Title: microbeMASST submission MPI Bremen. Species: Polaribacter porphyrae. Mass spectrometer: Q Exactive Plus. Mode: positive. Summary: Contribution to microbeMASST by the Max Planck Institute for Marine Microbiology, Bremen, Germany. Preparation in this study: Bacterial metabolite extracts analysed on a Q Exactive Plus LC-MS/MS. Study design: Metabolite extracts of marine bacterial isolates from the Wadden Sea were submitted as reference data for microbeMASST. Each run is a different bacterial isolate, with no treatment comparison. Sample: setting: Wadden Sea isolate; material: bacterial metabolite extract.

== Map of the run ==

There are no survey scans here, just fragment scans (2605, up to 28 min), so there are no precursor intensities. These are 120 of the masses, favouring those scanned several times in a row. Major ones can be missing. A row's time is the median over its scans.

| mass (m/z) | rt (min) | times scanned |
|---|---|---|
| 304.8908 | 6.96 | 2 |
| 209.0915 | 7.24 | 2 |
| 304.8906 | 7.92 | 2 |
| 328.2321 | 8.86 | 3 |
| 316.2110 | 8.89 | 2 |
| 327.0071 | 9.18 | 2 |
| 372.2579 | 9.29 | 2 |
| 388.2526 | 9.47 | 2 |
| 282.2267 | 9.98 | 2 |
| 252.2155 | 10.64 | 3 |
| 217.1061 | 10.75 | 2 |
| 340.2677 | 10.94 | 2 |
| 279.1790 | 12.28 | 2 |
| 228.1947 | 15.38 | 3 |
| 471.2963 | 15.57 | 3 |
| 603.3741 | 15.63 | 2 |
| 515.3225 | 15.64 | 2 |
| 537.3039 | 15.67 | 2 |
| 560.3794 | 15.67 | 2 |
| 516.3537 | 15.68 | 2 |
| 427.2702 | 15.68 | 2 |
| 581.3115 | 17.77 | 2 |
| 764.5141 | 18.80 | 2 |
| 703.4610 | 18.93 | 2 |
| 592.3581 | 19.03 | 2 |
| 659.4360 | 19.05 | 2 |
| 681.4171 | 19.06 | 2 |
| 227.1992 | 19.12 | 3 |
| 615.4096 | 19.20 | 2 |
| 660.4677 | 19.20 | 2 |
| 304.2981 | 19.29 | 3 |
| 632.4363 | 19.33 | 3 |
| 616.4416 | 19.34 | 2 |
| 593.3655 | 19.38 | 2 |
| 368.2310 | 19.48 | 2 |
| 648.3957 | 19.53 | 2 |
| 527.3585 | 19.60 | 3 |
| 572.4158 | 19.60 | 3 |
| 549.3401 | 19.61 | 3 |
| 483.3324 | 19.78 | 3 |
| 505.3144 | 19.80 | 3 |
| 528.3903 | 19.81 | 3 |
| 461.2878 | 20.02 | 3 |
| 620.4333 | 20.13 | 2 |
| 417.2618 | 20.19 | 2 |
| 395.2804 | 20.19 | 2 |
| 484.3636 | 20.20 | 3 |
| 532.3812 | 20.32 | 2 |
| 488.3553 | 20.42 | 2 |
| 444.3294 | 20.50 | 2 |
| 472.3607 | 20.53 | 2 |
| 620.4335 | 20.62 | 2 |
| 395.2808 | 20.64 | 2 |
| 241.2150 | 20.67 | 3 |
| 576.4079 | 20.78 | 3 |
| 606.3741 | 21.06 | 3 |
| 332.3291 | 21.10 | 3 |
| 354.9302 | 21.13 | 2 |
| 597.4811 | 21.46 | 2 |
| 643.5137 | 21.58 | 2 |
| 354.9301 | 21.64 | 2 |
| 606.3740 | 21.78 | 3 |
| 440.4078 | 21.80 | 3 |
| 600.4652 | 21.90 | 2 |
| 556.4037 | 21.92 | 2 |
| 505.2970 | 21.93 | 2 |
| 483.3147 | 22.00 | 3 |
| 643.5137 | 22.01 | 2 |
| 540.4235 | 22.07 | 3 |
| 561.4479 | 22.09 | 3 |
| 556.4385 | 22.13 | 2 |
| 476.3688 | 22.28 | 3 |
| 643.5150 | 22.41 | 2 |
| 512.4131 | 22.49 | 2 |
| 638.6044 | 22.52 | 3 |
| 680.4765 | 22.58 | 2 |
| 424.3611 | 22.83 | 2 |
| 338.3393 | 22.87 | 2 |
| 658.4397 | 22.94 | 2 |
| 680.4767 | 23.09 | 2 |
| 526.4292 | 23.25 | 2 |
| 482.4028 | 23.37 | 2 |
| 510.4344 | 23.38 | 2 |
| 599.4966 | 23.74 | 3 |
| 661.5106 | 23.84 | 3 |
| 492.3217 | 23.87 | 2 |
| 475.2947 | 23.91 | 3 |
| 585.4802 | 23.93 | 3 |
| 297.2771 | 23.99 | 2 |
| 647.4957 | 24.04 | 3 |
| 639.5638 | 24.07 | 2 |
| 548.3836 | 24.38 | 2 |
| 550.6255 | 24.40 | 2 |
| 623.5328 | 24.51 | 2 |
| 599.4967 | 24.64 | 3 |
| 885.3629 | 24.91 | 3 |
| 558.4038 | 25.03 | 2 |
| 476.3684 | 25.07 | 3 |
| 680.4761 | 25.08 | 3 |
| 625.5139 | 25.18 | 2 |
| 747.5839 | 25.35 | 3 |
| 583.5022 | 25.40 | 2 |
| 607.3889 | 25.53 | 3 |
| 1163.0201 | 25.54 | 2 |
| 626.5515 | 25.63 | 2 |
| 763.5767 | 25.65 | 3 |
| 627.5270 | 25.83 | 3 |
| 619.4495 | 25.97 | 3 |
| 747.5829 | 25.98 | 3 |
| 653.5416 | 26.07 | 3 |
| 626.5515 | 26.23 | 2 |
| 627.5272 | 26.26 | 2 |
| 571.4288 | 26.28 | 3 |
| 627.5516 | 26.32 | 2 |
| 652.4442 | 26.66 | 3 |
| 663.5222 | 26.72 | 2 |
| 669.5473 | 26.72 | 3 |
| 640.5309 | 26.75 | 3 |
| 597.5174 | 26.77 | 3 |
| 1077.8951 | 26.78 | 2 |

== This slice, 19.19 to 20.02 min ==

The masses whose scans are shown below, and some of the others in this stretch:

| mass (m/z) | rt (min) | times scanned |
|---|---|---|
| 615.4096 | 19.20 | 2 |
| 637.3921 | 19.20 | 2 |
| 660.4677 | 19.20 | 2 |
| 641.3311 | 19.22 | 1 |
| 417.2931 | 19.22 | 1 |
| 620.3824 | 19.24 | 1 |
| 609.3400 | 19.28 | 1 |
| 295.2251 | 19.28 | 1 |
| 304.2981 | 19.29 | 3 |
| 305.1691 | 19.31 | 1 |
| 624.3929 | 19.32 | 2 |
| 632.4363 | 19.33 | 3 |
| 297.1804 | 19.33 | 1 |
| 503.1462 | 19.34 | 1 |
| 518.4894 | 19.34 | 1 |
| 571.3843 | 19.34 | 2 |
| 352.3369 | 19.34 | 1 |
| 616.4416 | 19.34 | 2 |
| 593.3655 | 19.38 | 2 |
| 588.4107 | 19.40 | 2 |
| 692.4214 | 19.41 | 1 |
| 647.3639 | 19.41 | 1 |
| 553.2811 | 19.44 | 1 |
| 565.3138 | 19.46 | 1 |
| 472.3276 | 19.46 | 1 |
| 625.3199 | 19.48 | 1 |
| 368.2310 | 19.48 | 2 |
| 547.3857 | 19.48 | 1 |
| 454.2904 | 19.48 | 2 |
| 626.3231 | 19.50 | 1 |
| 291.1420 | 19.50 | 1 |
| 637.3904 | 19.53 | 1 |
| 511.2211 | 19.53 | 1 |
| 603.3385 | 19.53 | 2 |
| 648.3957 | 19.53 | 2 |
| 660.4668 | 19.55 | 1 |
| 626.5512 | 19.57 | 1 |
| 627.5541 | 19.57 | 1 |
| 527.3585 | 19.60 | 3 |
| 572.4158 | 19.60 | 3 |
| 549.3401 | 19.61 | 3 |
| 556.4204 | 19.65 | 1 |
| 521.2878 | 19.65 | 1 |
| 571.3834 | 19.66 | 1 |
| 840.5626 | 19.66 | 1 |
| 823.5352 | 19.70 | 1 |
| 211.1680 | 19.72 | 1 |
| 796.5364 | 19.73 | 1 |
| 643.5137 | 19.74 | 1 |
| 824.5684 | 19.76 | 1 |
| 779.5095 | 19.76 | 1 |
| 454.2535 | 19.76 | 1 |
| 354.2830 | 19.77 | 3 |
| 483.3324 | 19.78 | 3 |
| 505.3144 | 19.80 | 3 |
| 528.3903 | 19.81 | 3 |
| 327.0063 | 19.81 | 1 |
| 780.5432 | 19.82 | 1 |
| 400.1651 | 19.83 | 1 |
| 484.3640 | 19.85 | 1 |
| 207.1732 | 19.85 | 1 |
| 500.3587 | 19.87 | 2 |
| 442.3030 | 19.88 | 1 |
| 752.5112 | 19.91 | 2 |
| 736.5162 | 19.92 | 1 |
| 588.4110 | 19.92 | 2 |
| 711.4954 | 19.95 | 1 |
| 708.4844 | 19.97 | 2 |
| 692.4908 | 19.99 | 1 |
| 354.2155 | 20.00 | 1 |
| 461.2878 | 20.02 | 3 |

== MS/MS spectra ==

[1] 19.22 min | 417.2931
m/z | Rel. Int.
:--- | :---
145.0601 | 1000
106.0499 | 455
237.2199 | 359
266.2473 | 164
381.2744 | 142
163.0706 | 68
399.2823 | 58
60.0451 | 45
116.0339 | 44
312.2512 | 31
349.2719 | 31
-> Ion C21H41N2O6+, likely [M+H]+ of C21H40N2O6; structure open. Likely class: Carboxylic acids and derivatives.
Peaks: m/z 60.0451 C2H6NO+; m/z 106.0499 C3H8NO3+; m/z 116.0339 C4H6NO3+; m/z 145.0601 C5H9N2O3+; m/z 163.0706 C5H11N2O4+; m/z 237.2199 C16H29O+; m/z 266.2473 C17H32NO+; m/z 381.2744 C21H37N2O4+ loss of 2 H2O
Possible structures for C21H40N2O6 [M+H]+ (probability): CCCCCCCCCCCCCC(O)CC(=O)NCC(=O)NC(CO)C(=O)O (in silico): 0.15; CC(C)CCCCCCCCCCC(O)CC(=O)NCC(=O)NC(CO)C(=O)O (in silico): 0.06; not listed: 0.79

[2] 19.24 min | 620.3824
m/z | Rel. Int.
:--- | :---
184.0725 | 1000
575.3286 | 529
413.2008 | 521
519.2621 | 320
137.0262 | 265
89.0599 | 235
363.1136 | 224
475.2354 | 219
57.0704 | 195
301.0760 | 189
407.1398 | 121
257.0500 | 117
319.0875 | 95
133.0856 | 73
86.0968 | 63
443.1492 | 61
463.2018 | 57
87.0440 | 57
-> Fragments with one fitting formula: 133.0856 C6H13O3+, 89.0599 C4H9O2+, 87.0440 C4H7O2+, 86.0968 C5H12N+. No formula scored well. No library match.

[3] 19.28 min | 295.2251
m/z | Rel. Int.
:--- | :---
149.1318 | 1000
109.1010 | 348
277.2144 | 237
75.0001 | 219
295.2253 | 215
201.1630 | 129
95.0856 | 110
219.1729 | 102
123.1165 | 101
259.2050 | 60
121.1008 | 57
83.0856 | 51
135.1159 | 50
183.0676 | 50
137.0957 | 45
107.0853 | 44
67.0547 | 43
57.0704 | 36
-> The ion is C18H31O3+.
Peaks: m/z 67.0547 C5H7+; m/z 83.0856 C6H11+; m/z 95.0856 C7H11+; m/z 107.0853 C8H11+; m/z 109.1010 C8H13+; m/z 121.1008 C9H13+; m/z 123.1165 C9H15+; m/z 135.1159 C10H15+; m/z 137.0957 C9H13O+; m/z 149.1318 C11H17+; m/z 201.1630 C15H21+; m/z 219.1729 C15H23O+ loss of C3H8O2; m/z 259.2050 C18H27O+ loss of 2 H2O; m/z 295.2253 C18H31O3+ (precursor)

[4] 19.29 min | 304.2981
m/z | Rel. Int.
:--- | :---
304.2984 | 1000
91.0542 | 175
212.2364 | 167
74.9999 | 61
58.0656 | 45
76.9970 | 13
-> The ion is C21H38N+. Likely class: Benzene and substituted derivatives.
Peaks: m/z 58.0656 C3H8N+; m/z 91.0542 C7H7+; m/z 212.2364 C14H30N+ loss of C7H8; m/z 304.2984 C21H38N+ (precursor)

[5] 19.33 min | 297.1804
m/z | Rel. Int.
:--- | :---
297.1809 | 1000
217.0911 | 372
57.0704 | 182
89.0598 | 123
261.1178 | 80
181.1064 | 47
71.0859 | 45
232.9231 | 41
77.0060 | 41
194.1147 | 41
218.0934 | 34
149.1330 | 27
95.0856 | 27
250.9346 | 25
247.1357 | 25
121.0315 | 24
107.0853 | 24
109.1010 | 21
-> Fragments with one fitting formula: 109.1010 C8H13+, 107.0853 C8H11+, 95.0856 C7H11+, 89.0598 C4H9O2+, 71.0859 C5H11+. No formula scored well. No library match.

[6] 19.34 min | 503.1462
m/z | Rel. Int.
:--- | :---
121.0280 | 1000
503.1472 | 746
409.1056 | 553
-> Tentative formulas, best first: C32H23O6+, score 0.55. If C32H23O6+: fragments: 409.1056 C26H17O5+, 121.0280 C7H5O2+. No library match.

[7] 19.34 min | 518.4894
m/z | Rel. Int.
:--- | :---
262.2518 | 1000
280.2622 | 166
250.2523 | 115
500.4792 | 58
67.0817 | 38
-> Ion C34H64NO2+, likely [M+H-H2O]+ of C34H65NO3; structure open.
Peaks: m/z 250.2523 C17H32N+; m/z 262.2518 C18H32N+; m/z 280.2622 C18H34NO+

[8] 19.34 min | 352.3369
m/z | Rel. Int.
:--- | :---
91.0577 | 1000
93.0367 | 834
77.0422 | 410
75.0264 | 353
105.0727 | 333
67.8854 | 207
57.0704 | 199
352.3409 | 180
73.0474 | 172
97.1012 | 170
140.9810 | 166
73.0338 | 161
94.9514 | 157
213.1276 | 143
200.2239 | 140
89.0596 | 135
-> Fragments with one fitting formula: 97.1012 C7H13+, 89.0596 C4H9O2+. No formula scored well. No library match.

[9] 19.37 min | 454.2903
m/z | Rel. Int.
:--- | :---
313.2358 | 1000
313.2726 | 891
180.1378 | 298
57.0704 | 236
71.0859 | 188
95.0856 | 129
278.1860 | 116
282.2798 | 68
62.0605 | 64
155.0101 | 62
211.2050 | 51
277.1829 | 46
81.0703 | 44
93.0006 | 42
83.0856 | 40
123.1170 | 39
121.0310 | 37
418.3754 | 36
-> Lipid: LPE 16:0 (C21H44NO7P, [M+H]+). The spectrum gives chain length, not branching or attachment site.
Peaks: m/z 57.0704 C4H9+; m/z 62.0605 C2H8NO+; m/z 71.0859 C5H11+; m/z 81.0703 C6H9+; m/z 83.0856 C6H11+; m/z 95.0856 C7H11+; m/z 155.0101 C3H8O5P+; m/z 180.1378 C11H18NO+; m/z 211.2050 C14H27O+; m/z 313.2358 C18H33O4+; m/z 313.2726 C19H37O3+

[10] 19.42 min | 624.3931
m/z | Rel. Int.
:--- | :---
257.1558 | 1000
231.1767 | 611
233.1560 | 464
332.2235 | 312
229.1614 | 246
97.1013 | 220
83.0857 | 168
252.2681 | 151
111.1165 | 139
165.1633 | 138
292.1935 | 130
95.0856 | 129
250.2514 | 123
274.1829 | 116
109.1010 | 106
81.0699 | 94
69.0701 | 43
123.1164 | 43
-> Fragments with one fitting formula: 165.1633 C12H21+, 111.1165 C8H15+, 109.1010 C8H13+, 97.1013 C7H13+, 95.0856 C7H11+, 83.0857 C6H11+, 81.0699 C6H9+. No formula scored well. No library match.

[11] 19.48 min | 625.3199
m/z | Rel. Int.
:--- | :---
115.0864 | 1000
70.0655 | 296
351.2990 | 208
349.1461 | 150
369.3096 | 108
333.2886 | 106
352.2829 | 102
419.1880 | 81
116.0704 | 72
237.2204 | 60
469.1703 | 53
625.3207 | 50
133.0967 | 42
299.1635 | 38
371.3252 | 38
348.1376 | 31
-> Fragments with one fitting formula: 116.0704 C5H10NO2+, 115.0864 C5H11N2O+, 70.0655 C4H8N+. Tentative formulas, best first: C33H45N4O8+, score 0.10. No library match.

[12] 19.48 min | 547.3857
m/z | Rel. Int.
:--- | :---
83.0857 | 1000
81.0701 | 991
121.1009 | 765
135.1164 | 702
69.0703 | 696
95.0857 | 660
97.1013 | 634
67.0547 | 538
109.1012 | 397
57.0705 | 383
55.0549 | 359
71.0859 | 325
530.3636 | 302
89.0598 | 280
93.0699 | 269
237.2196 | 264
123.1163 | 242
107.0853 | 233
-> Fragments with one fitting formula: 135.1164 C10H15+, 123.1163 C9H15+, 121.1009 C9H13+, 109.1012 C8H13+, 107.0853 C8H11+, 97.1013 C7H13+, 95.0857 C7H11+, 93.0699 C7H9+, 89.0598 C4H9O2+, 83.0857 C6H11+, 81.0701 C6H9+, 71.0859 C5H11+, 69.0703 C5H9+. Tentative formulas, best first: C35H51N2O3+, score 0.10. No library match.

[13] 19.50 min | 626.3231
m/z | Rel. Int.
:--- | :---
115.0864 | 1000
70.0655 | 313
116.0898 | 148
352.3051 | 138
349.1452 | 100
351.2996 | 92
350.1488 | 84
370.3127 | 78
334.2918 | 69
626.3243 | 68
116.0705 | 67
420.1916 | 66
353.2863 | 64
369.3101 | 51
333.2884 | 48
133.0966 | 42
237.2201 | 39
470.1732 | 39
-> Fragments with one fitting formula: 116.0705 C5H10NO2+, 115.0864 C5H11N2O+, 70.0655 C4H8N+. No formula scored well. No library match.

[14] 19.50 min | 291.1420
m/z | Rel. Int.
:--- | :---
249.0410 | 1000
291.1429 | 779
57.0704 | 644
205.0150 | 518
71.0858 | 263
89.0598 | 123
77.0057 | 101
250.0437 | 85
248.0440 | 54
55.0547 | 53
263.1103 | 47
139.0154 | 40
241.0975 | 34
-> Fragments with one fitting formula: 89.0598 C4H9O2+, 71.0858 C5H11+. No formula scored well. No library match.

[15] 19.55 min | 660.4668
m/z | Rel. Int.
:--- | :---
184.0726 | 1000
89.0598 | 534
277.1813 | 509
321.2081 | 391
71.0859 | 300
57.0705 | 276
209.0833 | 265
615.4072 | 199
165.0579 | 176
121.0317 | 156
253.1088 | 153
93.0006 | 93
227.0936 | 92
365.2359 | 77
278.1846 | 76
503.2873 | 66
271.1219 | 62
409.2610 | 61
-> Fragments with one fitting formula: 89.0598 C4H9O2+. No formula scored well. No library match.

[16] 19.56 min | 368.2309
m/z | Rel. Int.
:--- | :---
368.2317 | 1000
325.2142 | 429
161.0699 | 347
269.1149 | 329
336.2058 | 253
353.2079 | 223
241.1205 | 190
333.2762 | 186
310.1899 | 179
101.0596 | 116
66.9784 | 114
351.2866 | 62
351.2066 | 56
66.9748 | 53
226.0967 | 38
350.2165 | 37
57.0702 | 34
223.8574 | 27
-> Ion C22H30N3O2+, likely [M+H]+ of C22H29N3O2; structure open.
Peaks: m/z 57.0702 C4H9+; m/z 101.0596 C5H9O2+; m/z 161.0699 C9H9N2O+; m/z 226.0967 C13H12N3O+; m/z 241.1205 C14H15N3O+•; m/z 269.1149 C15H15N3O2+•; m/z 310.1899 C19H24N3O+ loss of C3H6O; m/z 325.2142 C20H27N3O+•; m/z 336.2058 C21H26N3O+ loss of CH4O; m/z 351.2066 C22H27N2O2+ loss of NH3; m/z 353.2079 C21H27N3O2+•; m/z 368.2317 C22H30N3O2+ (precursor)
Possible structures for C22H29N3O2 [M+H]+ (probability): CCCCCCCc1c(C)[nH]c(C=C2N=C(c3ccc[nH]3)C=C2O)c1OC (in silico): 0.14; CCCCCCCc1c(C)[nH]c(C=C2N=C(c3ccc[nH]3)C=C2OC)c1O (in silico): 0.03; not listed: 0.83

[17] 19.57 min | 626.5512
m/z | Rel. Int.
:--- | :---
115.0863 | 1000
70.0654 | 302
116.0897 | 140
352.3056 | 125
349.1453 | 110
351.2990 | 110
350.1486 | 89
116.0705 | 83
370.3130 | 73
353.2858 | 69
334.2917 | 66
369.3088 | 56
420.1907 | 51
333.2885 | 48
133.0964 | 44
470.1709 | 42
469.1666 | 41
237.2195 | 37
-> Tentatively CCCCCCCCCCCCCCCC(=O)OC(CCCCCCCCCCCCC)CC(=O)NC(CCCN)C(=O)O or a related isomer (C37H72N2O5, [M+H]+). Likely class: Carboxylic acids and derivatives. The selected precursor is its M+1 isotope peak.

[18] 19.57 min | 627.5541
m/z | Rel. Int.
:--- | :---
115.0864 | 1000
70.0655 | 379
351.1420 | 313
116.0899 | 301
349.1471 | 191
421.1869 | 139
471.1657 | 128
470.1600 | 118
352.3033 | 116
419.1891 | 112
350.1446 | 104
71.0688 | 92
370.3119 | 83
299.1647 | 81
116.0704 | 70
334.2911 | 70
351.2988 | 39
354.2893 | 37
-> Tentative composition C37H73N2O5+. The selected precursor is its M+2 isotope peak.

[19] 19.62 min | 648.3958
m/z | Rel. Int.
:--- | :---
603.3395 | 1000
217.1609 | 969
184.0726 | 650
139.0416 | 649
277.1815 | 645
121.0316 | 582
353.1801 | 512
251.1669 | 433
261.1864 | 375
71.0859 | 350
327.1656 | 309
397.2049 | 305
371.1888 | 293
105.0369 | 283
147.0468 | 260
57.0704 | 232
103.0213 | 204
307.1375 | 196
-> Precursor loses C2H7N to 603.3395. Fragments with one fitting formula: 71.0859 C5H11+. No formula scored well. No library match.

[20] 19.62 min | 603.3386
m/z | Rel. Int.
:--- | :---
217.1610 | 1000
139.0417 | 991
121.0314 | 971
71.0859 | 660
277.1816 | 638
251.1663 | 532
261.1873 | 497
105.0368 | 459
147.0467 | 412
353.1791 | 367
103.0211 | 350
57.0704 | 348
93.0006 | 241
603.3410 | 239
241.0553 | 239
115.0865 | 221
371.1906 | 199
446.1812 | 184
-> Fragments with one fitting formula: 115.0865 C5H11N2O+, 71.0859 C5H11+. No formula scored well. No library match.

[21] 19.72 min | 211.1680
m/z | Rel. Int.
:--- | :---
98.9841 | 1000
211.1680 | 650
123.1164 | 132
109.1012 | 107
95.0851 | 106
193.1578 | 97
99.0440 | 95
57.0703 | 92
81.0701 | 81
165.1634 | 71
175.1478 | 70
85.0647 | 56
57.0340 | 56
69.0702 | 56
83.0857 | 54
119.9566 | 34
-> Ion C13H23O2+, likely [M+H]+ of C13H22O2; structure open. Much of the strong signal is not assigned to this ion.

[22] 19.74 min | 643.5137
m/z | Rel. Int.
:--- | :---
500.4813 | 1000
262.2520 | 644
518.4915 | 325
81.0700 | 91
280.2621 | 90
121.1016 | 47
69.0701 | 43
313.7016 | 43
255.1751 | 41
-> Tentatively CCCCCCCCCC=CCCC=CC(O)C(COP(=O)(O)CCN)NC(=O)CCCCCCCCCCCCCCC or a related isomer (C36H71N2O5P, [M+H]+). Likely class: Sphingolipids.
Peaks: m/z 69.0701 C5H9+; m/z 81.0700 C6H9+; m/z 121.1016 C9H13+; m/z 262.2520 C18H32N+; m/z 280.2621 C18H34NO+; m/z 500.4813 C34H62NO+; m/z 518.4915 C34H64NO2+
Possible structures for C36H71N2O5P [M+H]+ (probability): CCCCCCCCCC=CCCC=CC(O)C(COP(=O)(O)CCN)NC(=O)CCCCCCCCCCCCCCC: 0.31; not listed: 0.69

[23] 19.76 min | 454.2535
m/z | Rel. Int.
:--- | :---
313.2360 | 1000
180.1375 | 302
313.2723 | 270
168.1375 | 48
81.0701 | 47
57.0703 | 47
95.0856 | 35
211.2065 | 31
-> Ion C20H41NO8P+, likely [M+H]+ of C20H40NO8P; structure open. Likely class: Glycerophospholipids.
Peaks: m/z 57.0703 C4H9+; m/z 81.0701 C6H9+; m/z 168.1375 C10H18NO+; m/z 180.1375 C11H18NO+; m/z 313.2360 C18H33O4+; m/z 313.2723 C19H37O3+
Possible structures for C20H40NO8P [M+H]+ (probability): CCCCCCCCCCCCCC(=O)OCC(COP(=O)(O)OCCN)OC=O (in silico): 0.14; not listed: 0.86

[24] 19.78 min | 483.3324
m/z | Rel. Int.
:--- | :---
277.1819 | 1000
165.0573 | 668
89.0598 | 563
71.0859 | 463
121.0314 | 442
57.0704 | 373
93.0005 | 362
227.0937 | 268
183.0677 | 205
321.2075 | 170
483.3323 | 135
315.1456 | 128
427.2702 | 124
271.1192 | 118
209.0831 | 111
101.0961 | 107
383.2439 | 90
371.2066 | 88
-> The ion is C24H51O7S+. Another ion of the same compound would help confirm this.
Peaks: m/z 57.0704 C4H9+; m/z 71.0859 C5H11+; m/z 93.0005 C2H5O2S+; m/z 101.0961 C6H13O+; m/z 121.0314 C4H9O2S+; m/z 165.0573 C6H13O3S+; m/z 183.0677 C6H15O4S+; m/z 209.0831 C8H17O4S+; m/z 227.0937 C8H19O5S+; m/z 277.1819 C14H29O3S+; m/z 315.1456 C12H27O7S+; m/z 427.2702 C20H43O7S+ loss of C4H8; m/z 483.3323 C24H51O7S+ (precursor)

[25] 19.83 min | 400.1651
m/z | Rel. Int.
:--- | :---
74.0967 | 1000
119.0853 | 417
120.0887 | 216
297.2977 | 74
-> Fragments with one fitting formula: 119.0853 C9H11+, 74.0967 C4H12N+. No formula scored well. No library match.

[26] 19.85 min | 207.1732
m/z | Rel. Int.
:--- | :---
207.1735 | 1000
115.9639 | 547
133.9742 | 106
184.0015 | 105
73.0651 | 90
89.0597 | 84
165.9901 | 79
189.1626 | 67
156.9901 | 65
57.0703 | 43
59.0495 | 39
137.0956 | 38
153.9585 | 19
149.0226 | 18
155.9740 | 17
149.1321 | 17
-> Tentative composition C14H23O+. This spectrum alone may not be enough to confirm it.

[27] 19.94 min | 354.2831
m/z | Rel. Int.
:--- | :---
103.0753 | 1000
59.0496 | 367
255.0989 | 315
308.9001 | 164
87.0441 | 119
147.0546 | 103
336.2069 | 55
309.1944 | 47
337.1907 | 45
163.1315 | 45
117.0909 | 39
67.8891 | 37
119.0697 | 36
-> Ion C17H40NO6+, likely [M+NH4]+ of C17H36O6; structure open. This scan alone may not settle the call.
Peaks: m/z 59.0496 C3H7O+; m/z 87.0441 C4H7O2+; m/z 103.0753 C5H11O2+
Possible structures for C17H36O6 [M+NH4]+ (probability): CCCCOCCOCCOCOCCOCCOCCCC: 0.38; not listed: 0.62

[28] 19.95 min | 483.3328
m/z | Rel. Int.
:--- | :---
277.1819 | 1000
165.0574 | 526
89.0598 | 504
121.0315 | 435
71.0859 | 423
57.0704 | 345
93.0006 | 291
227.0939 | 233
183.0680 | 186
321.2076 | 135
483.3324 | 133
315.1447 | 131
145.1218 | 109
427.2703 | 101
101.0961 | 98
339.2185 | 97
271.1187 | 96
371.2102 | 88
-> Fragments with one fitting formula: 145.1218 C8H17O2+, 101.0961 C6H13O+, 89.0598 C4H9O2+, 71.0859 C5H11+. No formula scored well. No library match.

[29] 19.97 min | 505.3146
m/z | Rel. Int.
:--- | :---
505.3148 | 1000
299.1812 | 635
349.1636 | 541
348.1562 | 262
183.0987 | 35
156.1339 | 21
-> Tentative composition C24H50NaO7S+.

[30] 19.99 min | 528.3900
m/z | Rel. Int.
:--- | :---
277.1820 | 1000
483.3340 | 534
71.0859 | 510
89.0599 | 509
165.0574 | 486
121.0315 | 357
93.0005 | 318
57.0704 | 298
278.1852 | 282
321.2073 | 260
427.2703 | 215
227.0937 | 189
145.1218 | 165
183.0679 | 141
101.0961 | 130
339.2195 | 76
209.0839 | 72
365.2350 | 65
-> Precursor loses C2H7N to 483.3340. Fragments with one fitting formula: 145.1218 C8H17O2+, 101.0961 C6H13O+, 89.0599 C4H9O2+, 71.0859 C5H11+. No formula scored well. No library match.

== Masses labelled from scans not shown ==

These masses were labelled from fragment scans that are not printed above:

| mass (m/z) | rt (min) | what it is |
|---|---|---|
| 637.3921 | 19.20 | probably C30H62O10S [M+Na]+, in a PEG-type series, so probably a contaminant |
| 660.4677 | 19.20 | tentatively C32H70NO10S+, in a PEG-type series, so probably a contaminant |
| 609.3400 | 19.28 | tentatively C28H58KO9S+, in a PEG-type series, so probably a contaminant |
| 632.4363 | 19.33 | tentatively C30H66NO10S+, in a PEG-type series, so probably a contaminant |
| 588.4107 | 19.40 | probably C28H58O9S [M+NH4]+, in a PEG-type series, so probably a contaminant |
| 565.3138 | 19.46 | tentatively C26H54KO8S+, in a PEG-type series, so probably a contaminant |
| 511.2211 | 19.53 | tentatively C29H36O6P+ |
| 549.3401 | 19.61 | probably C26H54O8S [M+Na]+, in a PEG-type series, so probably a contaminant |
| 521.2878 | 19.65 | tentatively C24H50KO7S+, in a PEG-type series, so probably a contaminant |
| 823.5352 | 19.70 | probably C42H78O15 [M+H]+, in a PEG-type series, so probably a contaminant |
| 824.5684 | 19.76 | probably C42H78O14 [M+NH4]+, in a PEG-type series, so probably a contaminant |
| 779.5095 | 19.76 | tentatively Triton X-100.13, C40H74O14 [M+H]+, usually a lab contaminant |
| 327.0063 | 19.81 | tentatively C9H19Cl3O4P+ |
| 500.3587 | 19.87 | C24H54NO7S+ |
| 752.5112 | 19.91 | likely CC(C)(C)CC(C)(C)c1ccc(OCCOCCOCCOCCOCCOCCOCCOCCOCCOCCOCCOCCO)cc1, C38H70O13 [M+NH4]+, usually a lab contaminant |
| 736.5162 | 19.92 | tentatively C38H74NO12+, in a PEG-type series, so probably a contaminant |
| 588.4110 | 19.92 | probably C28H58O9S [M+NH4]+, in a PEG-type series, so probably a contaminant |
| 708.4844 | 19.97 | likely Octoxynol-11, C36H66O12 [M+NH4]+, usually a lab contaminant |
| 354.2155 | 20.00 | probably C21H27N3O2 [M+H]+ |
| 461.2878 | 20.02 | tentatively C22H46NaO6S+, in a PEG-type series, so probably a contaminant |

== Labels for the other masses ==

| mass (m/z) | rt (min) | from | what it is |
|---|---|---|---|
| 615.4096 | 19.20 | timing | probably [M+H]+ of the molecule that gives 637.3921 (C30H62O10S), in a PEG-type series, so probably a contaminant |
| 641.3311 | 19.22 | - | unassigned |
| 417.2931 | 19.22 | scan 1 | probably C21H40N2O6 [M+H]+ |
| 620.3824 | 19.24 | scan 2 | unassigned |
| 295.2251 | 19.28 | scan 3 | C18H31O3+ |
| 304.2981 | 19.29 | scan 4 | C21H38N+ |
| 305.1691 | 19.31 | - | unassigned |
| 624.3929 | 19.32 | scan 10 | unassigned |
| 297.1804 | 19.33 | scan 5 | unassigned |
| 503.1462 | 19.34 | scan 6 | unassigned |
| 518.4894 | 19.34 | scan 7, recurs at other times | probably C34H65NO3 [M+H-H2O]+ (perhaps background, or a peak's tail) |
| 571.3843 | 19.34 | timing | probably [M+H]+ of the molecule that gives 588.4107 (C28H58O9S), in a PEG-type series, so probably a contaminant |
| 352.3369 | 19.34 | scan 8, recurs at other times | unassigned (perhaps background, or a peak's tail) |
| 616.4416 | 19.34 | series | likely an ethoxylated polymer, one of a series 44.026 Da apart in neutral mass |
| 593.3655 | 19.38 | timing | probably [M+Na]+ of the molecule that gives 588.4107 (C28H58O9S), in a PEG-type series, so probably a contaminant |
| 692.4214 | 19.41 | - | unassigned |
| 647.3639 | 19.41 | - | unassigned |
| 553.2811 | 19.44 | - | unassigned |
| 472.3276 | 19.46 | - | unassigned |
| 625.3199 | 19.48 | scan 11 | unassigned |
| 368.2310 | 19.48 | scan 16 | probably C22H29N3O2 [M+H]+ |
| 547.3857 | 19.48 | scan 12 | unassigned |
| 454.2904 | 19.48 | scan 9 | LPE 16:0, C21H44NO7P [M+H]+ |
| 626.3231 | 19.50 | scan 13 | unassigned |
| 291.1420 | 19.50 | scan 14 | unassigned |
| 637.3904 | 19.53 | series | likely an ethoxylated polymer, one of a series 44.026 Da apart in neutral mass |
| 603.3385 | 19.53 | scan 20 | unassigned |
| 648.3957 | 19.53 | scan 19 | unassigned |
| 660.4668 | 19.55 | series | likely an ethoxylated polymer, one of a series 44.026 Da apart in neutral mass |
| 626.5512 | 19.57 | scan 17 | perhaps an isotope peak of C37H73N2O5+ |
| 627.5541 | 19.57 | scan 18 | perhaps an isotope peak of C37H73N2O5+ |
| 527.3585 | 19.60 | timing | probably [M+H]+ of the molecule that gives 549.3401 (C26H54O8S), in a PEG-type series, so probably a contaminant |
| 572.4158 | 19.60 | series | likely an ethoxylated polymer, one of a series 44.026 Da apart in neutral mass |
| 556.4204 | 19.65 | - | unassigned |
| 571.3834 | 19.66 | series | likely an ethoxylated polymer, one of a series 44.026 Da apart in neutral mass |
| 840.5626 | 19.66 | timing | probably [M+NH4]+ of the molecule that gives 823.5352 (C42H78O15), in a PEG-type series, so probably a contaminant |
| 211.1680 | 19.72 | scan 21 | probably C13H22O2 [M+H]+ (the spectrum may be mixed) |
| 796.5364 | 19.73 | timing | probably [M+NH4]+ of the molecule that gives 779.5095 (tentatively Triton X-100.13), usually a lab contaminant |
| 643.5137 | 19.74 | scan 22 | tentatively CCCCCCCCCC=CCCC=CC(O)C(COP(=O)(O)CCN)NC(=O)CCCCCCCCCCCCCCC or an isomer, C36H71N2O5P [M+H]+ |
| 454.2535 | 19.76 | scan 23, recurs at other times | probably C20H40NO8P [M+H]+ (perhaps background, or a peak's tail) |
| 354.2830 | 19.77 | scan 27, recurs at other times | probably C17H36O6 [M+NH4]+ (perhaps background, or a peak's tail) |
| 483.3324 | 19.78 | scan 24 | probably C24H51O7S+, in a PEG-type series, so probably a contaminant |
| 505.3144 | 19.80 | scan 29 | tentatively C24H50NaO7S+, in a PEG-type series, so probably a contaminant |
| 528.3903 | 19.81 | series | likely an ethoxylated polymer, one of a series 44.026 Da apart in neutral mass |
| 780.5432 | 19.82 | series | likely an ethoxylated polymer, one of a series 44.026 Da apart in neutral mass |
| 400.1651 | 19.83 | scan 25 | unassigned |
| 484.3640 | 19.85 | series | likely an ethoxylated polymer, one of a series 44.026 Da apart in neutral mass |
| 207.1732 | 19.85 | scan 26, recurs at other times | tentatively C14H23O+ (perhaps background, or a peak's tail) |
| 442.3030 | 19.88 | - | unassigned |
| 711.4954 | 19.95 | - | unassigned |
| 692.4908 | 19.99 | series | likely an ethoxylated polymer, one of a series 44.026 Da apart in neutral mass |

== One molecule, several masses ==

- At 19.20 min, 2 masses probably come from one molecule, C30H62O10S, in a PEG-type series, so probably a contaminant: 637.3921 [M+Na]+ and 615.4096 [M+H]+.
- At 19.40 min, 3 masses probably come from one molecule, C28H58O9S, in a PEG-type series, so probably a contaminant: 588.4107 [M+NH4]+, 571.3843 [M+H]+ and 593.3655 [M+Na]+.
- At 19.61 min, 2 masses probably come from one molecule, C26H54O8S, in a PEG-type series, so probably a contaminant: 549.3401 [M+Na]+ and 527.3585 [M+H]+.
- At 19.70 min, 2 masses probably come from one molecule, C42H78O15, in a PEG-type series, so probably a contaminant: 823.5352 [M+H]+ and 840.5626 [M+NH4]+.
- At 19.76 min, 2 masses probably come from one molecule, tentatively Triton X-100.13 (C40H74O14), usually a lab contaminant: 779.5095 [M+H]+ and 796.5364 [M+NH4]+.